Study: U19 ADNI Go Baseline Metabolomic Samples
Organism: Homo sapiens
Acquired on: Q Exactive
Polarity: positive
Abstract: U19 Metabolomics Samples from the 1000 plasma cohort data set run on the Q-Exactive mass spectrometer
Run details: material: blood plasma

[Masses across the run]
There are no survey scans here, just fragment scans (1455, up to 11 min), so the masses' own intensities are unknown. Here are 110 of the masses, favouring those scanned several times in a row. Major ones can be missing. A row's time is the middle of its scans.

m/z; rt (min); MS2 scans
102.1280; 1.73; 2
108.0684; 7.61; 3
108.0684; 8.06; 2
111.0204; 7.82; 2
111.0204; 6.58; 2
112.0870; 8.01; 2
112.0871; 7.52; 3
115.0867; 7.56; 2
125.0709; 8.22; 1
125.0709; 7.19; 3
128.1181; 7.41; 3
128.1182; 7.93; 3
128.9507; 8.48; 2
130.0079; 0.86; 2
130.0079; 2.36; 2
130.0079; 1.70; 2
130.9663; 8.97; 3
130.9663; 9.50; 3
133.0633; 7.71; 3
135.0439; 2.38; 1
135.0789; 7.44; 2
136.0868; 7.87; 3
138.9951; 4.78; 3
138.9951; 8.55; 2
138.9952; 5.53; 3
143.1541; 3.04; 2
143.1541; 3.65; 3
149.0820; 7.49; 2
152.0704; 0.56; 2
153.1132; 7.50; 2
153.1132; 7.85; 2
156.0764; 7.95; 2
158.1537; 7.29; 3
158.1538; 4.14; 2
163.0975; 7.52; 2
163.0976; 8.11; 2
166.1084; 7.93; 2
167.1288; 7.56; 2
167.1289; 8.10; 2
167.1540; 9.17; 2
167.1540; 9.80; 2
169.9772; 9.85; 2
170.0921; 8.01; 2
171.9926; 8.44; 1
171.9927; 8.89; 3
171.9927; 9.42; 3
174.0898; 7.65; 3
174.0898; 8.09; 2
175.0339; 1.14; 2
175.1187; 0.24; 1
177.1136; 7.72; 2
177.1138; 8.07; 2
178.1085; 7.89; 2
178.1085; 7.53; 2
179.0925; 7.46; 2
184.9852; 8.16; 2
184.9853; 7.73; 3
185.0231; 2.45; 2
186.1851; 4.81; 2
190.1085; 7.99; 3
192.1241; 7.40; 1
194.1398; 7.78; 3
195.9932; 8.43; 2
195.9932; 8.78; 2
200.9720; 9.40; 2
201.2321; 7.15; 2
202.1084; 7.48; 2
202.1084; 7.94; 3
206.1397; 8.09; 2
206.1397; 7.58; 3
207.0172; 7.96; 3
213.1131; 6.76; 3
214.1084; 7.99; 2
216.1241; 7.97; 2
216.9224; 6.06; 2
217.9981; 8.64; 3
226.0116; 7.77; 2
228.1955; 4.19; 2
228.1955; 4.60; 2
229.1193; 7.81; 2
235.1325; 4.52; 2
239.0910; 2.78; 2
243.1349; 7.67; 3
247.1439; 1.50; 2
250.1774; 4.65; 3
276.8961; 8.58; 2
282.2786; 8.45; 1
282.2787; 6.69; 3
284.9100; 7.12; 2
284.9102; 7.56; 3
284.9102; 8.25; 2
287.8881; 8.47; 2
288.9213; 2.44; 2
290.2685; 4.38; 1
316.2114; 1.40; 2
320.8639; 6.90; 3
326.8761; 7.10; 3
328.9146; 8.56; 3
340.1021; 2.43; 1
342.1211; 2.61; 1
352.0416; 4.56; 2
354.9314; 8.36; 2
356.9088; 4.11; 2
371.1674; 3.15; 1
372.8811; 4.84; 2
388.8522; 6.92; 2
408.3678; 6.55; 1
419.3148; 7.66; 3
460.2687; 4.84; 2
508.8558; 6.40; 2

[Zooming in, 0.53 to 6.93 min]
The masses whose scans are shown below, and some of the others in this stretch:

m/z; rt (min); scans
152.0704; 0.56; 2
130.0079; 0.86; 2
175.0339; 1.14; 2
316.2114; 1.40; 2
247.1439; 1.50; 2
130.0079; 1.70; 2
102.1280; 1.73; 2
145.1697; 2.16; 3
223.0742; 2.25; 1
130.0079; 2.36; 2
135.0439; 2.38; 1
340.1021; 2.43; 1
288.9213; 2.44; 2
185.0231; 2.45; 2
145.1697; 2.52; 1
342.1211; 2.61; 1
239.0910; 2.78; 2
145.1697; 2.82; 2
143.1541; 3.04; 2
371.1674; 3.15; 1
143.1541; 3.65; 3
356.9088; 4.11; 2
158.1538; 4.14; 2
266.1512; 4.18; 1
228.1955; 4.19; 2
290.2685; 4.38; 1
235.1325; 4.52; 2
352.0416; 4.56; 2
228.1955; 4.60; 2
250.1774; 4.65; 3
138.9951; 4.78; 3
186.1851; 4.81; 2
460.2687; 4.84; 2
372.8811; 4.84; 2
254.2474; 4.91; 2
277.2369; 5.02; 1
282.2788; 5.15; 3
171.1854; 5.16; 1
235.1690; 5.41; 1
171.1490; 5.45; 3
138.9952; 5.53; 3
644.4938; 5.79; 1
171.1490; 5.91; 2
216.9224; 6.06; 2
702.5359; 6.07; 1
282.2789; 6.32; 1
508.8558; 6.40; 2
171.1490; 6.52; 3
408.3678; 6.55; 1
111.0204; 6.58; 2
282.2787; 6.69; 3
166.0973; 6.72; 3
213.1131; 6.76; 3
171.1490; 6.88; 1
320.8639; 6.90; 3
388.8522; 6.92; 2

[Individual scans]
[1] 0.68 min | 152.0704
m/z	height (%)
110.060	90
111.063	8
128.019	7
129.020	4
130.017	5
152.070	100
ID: Best structure, with high confidence: Acetaminophen, CC(=O)Nc1ccc(O)cc1 (C8H9NO2, [M+H]+).
Possible structures for C8H9NO2 [M+H]+ (probability): Acetaminophen, CC(=O)Nc1ccc(O)cc1 (95%) | something else (5%)

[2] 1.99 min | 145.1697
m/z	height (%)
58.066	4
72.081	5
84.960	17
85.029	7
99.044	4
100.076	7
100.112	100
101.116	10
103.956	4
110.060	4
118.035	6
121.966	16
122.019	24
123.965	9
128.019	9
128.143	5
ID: Ion C8H21N2+, likely [M+H]+ of C8H20N2; structure open. Likely class: Organonitrogen compounds.

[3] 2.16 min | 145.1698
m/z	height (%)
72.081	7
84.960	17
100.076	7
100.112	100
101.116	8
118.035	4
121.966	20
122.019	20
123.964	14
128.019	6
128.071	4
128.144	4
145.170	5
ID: Ion C8H21N2+, likely [M+H]+ of C8H20N2; structure open. Likely class: Organonitrogen compounds.
Possible structures for C8H20N2 [M+H]+ (probability): N,N'-diethylbutane-1,4-diamine, CCNCCCCNCC (27%) | something else (73%)

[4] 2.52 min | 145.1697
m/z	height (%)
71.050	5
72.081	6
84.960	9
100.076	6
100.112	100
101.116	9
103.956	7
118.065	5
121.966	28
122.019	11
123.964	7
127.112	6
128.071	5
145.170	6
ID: Ion C8H21N2+, likely [M+H]+ of C8H20N2; structure open.
Possible structures for C8H20N2 [M+H]+ (probability): N,N'-diethylbutane-1,4-diamine, CCNCCCCNCC (27%) | something else (73%)

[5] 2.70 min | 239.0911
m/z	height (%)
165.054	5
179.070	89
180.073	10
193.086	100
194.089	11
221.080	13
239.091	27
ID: Ion C12H15O5+, likely [M+H]+ of C12H14O5; structure open.
Possible structures for C12H14O5 [M+H]+ (probability): 3-carboxy-4-methyl-5-propylene-2-furanpropanoic acid, CC=Cc1oc(CCC(=O)O)c(C(=O)O)c1C (20%) | 3,4-dimethyl-5-carboxyethyl-2-furanacrylic acid, Cc1c(C=CC(=O)O)oc(CCC(=O)O)c1C (14%) | CC1=CC(=O)C(CC(=O)O)(CC(=O)O)C(C)=C1 (4%) | CC1=CC=C(C)C(CC(=O)O)(CC(=O)O)C1=O (3%) | something else (59%)

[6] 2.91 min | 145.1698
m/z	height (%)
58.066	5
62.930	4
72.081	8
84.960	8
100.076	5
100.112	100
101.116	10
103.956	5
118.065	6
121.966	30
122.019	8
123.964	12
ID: Ion C8H21N2+, likely [M+H]+ of C8H20N2; structure open.
Possible structures for C8H20N2 [M+H]+ (probability): N,N'-diethylbutane-1,4-diamine, CCNCCCCNCC (27%) | something else (73%)

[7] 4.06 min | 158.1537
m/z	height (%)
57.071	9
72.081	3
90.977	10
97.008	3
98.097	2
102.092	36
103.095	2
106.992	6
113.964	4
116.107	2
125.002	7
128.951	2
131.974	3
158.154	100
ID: Ion formula C9H20NO+; adduct and structure open.

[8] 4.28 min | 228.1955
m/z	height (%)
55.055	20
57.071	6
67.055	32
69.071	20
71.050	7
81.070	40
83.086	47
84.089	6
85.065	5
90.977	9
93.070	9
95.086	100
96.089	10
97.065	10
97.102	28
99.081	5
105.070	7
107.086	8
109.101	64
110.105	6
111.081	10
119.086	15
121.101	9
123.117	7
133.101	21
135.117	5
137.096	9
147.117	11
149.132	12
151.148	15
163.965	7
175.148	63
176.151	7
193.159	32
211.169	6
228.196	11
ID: Ion formula C13H26NO2+; adduct and structure open.

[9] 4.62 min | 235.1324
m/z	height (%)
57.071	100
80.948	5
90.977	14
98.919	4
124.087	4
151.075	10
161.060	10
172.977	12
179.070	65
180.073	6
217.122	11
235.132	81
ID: Ion C14H19O3+, likely [M+H]+ of C14H18O3; structure open.
Possible structures for C14H18O3 [M+H]+ (probability): 7-tert-butyl-5,8-dihydroxy-3,4-dihydro-2H-naphthalen-1-one, CC(C)(C)c1cc(O)c2c(c1O)C(=O)CCC2 (9%) | 1-(3-acetyl-5-tert-butyl-2-hydroxyphenyl)ethanone, CC(=O)c1cc(C(C)(C)C)cc(C(C)=O)c1O (4%) | CC(C)(C)c1cc(C(=O)O)c(O)c2c1CCC2 (4%) | something else (83%)

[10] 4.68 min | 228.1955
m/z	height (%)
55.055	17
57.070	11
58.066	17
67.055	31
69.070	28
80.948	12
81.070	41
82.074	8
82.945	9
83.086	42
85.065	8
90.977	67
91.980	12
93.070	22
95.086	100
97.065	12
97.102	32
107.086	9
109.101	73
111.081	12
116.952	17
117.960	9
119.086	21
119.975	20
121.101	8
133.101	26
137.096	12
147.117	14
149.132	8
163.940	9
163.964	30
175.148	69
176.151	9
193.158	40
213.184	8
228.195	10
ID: Ion formula C13H26NO2+; adduct and structure open.

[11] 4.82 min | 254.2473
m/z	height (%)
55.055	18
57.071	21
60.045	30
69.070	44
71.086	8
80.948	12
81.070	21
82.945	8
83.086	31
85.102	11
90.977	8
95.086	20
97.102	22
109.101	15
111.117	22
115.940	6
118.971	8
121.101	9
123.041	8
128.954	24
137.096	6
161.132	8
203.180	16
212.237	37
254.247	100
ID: Ion formula C16H32NO+; adduct and structure open.
Possible structures (probability): N-[(Z)-tetradec-9-enyl]acetamide, CCCCC=CCCCCCCCCNC(C)=O as [M+H]+ (12%) | N-(3-hydroxytetradecan-2-yl)acetamide, CCCCCCCCCCCC(O)C(C)NC(C)=O as [M+H-H2O]+ (7%) | something else (81%)

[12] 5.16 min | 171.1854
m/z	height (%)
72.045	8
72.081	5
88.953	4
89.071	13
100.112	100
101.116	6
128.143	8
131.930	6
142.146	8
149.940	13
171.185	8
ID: Ion C10H23N2+, likely [M+H]+ of C10H22N2; structure open.

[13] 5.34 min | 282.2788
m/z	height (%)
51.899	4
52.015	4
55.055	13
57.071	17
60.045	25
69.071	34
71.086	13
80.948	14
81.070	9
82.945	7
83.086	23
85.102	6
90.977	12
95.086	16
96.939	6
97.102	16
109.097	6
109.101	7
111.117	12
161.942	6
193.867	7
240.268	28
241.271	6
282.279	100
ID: Ion formula C18H36NO+; adduct and structure open.
Possible structures (probability): N-[(E)-hexadec-2-enyl]acetamide, CCCCCCCCCCCCCC=CCNC(C)=O as [M+H]+ (44%) | N-[(2S,3R)-3-hydroxyhexadecan-2-yl]acetamide, CCCCCCCCCCCCCC(O)C(C)NC(C)=O as [M+H-H2O]+ (8%) | something else (48%)

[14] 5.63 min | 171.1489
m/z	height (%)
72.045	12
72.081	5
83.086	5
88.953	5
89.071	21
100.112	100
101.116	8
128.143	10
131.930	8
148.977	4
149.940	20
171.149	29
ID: Ion C9H19N2O+, likely [M+H]+ of C9H18N2O; structure open.
Possible structures for C9H18N2O [M+H]+ (probability): 2-amino-N-cyclohexylpropanamide, CC(N)C(=O)NC1CCCCC1 (21%) | something else (79%)

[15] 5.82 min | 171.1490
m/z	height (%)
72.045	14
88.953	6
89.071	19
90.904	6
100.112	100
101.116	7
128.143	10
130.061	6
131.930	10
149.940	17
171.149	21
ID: Ion C9H19N2O+, likely [M+H]+ of C9H18N2O; structure open.
Possible structures for C9H18N2O [M+H]+ (probability): 2-amino-N-cyclohexylpropanamide, CC(N)C(=O)NC1CCCCC1 (21%) | something else (79%)

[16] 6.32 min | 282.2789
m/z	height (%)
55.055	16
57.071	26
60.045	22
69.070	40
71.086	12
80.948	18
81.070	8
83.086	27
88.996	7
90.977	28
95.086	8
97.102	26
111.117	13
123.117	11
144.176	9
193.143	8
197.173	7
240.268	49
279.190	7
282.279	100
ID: Ion formula C18H36NO+; adduct and structure open.
Possible structures (probability): N-[(E)-hexadec-2-enyl]acetamide, CCCCCCCCCCCCCC=CCNC(C)=O as [M+H]+ (44%) | N-[(2S,3R)-3-hydroxyhexadecan-2-yl]acetamide, CCCCCCCCCCCCCC(O)C(C)NC(C)=O as [M+H-H2O]+ (8%) | something else (48%)

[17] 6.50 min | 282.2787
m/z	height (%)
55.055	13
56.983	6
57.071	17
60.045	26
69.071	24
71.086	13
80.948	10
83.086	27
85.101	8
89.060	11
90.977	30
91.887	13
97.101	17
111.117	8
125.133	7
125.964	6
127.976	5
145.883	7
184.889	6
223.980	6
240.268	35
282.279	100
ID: Ion formula C18H36NO+; adduct and structure open.

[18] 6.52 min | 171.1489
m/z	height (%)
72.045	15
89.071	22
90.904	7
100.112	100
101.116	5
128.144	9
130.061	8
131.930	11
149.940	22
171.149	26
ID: Ion C9H19N2O+, likely [M+H]+ of C9H18N2O; structure open.
Possible structures for C9H18N2O [M+H]+ (probability): 2-amino-N-cyclohexylpropanamide, CC(N)C(=O)NC1CCCCC1 (21%) | something else (79%)

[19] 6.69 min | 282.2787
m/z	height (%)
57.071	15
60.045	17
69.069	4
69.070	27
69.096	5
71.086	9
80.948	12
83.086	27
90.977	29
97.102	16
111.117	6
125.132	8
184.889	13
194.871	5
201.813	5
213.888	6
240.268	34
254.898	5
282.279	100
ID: Ion formula C18H36NO+; adduct and structure open.

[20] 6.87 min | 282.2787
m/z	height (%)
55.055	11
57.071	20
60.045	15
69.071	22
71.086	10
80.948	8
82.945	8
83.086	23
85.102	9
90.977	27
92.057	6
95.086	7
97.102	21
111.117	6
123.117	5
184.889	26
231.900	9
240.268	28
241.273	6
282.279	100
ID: Ion formula C18H36NO+; adduct and structure open.

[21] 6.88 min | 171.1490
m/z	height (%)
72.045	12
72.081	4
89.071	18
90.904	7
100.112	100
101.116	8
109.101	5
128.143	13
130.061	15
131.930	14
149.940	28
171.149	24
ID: Ion C9H19N2O+, likely [M+H]+ of C9H18N2O; structure open.
Possible structures for C9H18N2O [M+H]+ (probability): 2-amino-N-cyclohexylpropanamide, CC(N)C(=O)NC1CCCCC1 (21%) | something else (79%)

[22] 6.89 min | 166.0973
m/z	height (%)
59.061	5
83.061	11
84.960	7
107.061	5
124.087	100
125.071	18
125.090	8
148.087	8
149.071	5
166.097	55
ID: Ion C8H12N3O+, likely [M+H]+ of C8H11N3O; structure open.
Possible structures for C8H11N3O [M+H]+ (probability): N-(4,6-dimethylpyrimidin-2-yl)acetamide, CC(=O)Nc1nc(C)cc(C)n1 (5%) | N-(2,5-dimethylpyrimidin-4-yl)acetamide, CC(=O)Nc1nc(C)ncc1C (in silico) (5%) | something else (90%)

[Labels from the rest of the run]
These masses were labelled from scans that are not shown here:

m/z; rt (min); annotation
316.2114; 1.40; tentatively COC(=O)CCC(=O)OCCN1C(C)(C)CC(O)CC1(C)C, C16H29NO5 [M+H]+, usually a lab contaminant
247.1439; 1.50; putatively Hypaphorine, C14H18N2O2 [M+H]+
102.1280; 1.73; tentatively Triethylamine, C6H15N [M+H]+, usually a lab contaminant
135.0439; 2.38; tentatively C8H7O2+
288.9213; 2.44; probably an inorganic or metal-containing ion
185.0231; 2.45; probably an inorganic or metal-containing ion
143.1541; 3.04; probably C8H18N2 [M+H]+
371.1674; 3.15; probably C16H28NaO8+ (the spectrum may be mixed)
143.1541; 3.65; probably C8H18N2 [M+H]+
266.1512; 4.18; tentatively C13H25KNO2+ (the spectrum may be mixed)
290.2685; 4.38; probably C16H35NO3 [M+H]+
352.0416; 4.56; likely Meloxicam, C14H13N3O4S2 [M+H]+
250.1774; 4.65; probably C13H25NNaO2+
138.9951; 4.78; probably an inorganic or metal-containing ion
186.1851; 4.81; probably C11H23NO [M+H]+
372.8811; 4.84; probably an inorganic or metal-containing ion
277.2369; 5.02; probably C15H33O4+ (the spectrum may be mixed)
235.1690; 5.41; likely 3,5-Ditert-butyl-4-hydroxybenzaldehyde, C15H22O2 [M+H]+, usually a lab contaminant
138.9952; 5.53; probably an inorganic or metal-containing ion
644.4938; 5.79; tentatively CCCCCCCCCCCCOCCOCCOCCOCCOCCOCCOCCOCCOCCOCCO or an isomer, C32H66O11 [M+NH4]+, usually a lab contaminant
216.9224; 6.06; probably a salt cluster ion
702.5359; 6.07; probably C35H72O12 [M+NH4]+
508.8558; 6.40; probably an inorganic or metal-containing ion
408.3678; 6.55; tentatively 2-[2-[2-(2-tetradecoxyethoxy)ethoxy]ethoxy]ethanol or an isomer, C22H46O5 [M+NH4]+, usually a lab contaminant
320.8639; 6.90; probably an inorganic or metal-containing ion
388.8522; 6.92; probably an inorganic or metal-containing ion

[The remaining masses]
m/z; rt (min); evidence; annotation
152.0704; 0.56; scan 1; Acetaminophen, C8H9NO2 [M+H]+
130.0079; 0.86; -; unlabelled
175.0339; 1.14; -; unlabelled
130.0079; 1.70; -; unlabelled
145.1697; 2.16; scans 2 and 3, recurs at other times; probably C8H20N2 [M+H]+ (perhaps background, or a peak's tail)
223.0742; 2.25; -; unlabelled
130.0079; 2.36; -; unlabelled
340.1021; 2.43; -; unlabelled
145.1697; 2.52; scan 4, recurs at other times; probably C8H20N2 [M+H]+ (perhaps background, or a peak's tail)
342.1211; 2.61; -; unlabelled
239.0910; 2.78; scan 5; probably C12H14O5 [M+H]+
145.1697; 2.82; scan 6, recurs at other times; probably C8H20N2 [M+H]+ (perhaps background, or a peak's tail)
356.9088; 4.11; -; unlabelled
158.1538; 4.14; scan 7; C9H20NO+
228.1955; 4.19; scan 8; C13H26NO2+
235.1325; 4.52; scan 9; probably C14H18O3 [M+H]+
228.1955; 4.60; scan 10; C13H26NO2+
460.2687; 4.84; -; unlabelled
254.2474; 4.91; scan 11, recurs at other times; C16H32NO+ (perhaps background, or a peak's tail)
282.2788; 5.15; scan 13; C18H36NO+
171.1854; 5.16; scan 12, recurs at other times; probably C10H22N2 [M+H]+ (perhaps background, or a peak's tail)
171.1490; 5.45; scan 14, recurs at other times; probably C9H18N2O [M+H]+ (perhaps background, or a peak's tail)
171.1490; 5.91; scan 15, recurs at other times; probably C9H18N2O [M+H]+ (perhaps background, or a peak's tail)
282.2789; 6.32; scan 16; C18H36NO+
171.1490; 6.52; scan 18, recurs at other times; probably C9H18N2O [M+H]+ (perhaps background, or a peak's tail)
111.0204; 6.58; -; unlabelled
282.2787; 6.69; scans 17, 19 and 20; C18H36NO+
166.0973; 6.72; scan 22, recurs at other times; probably C8H11N3O [M+H]+ (perhaps background, or a peak's tail)
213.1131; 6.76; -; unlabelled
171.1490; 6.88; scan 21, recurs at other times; probably C9H18N2O [M+H]+ (perhaps background, or a peak's tail)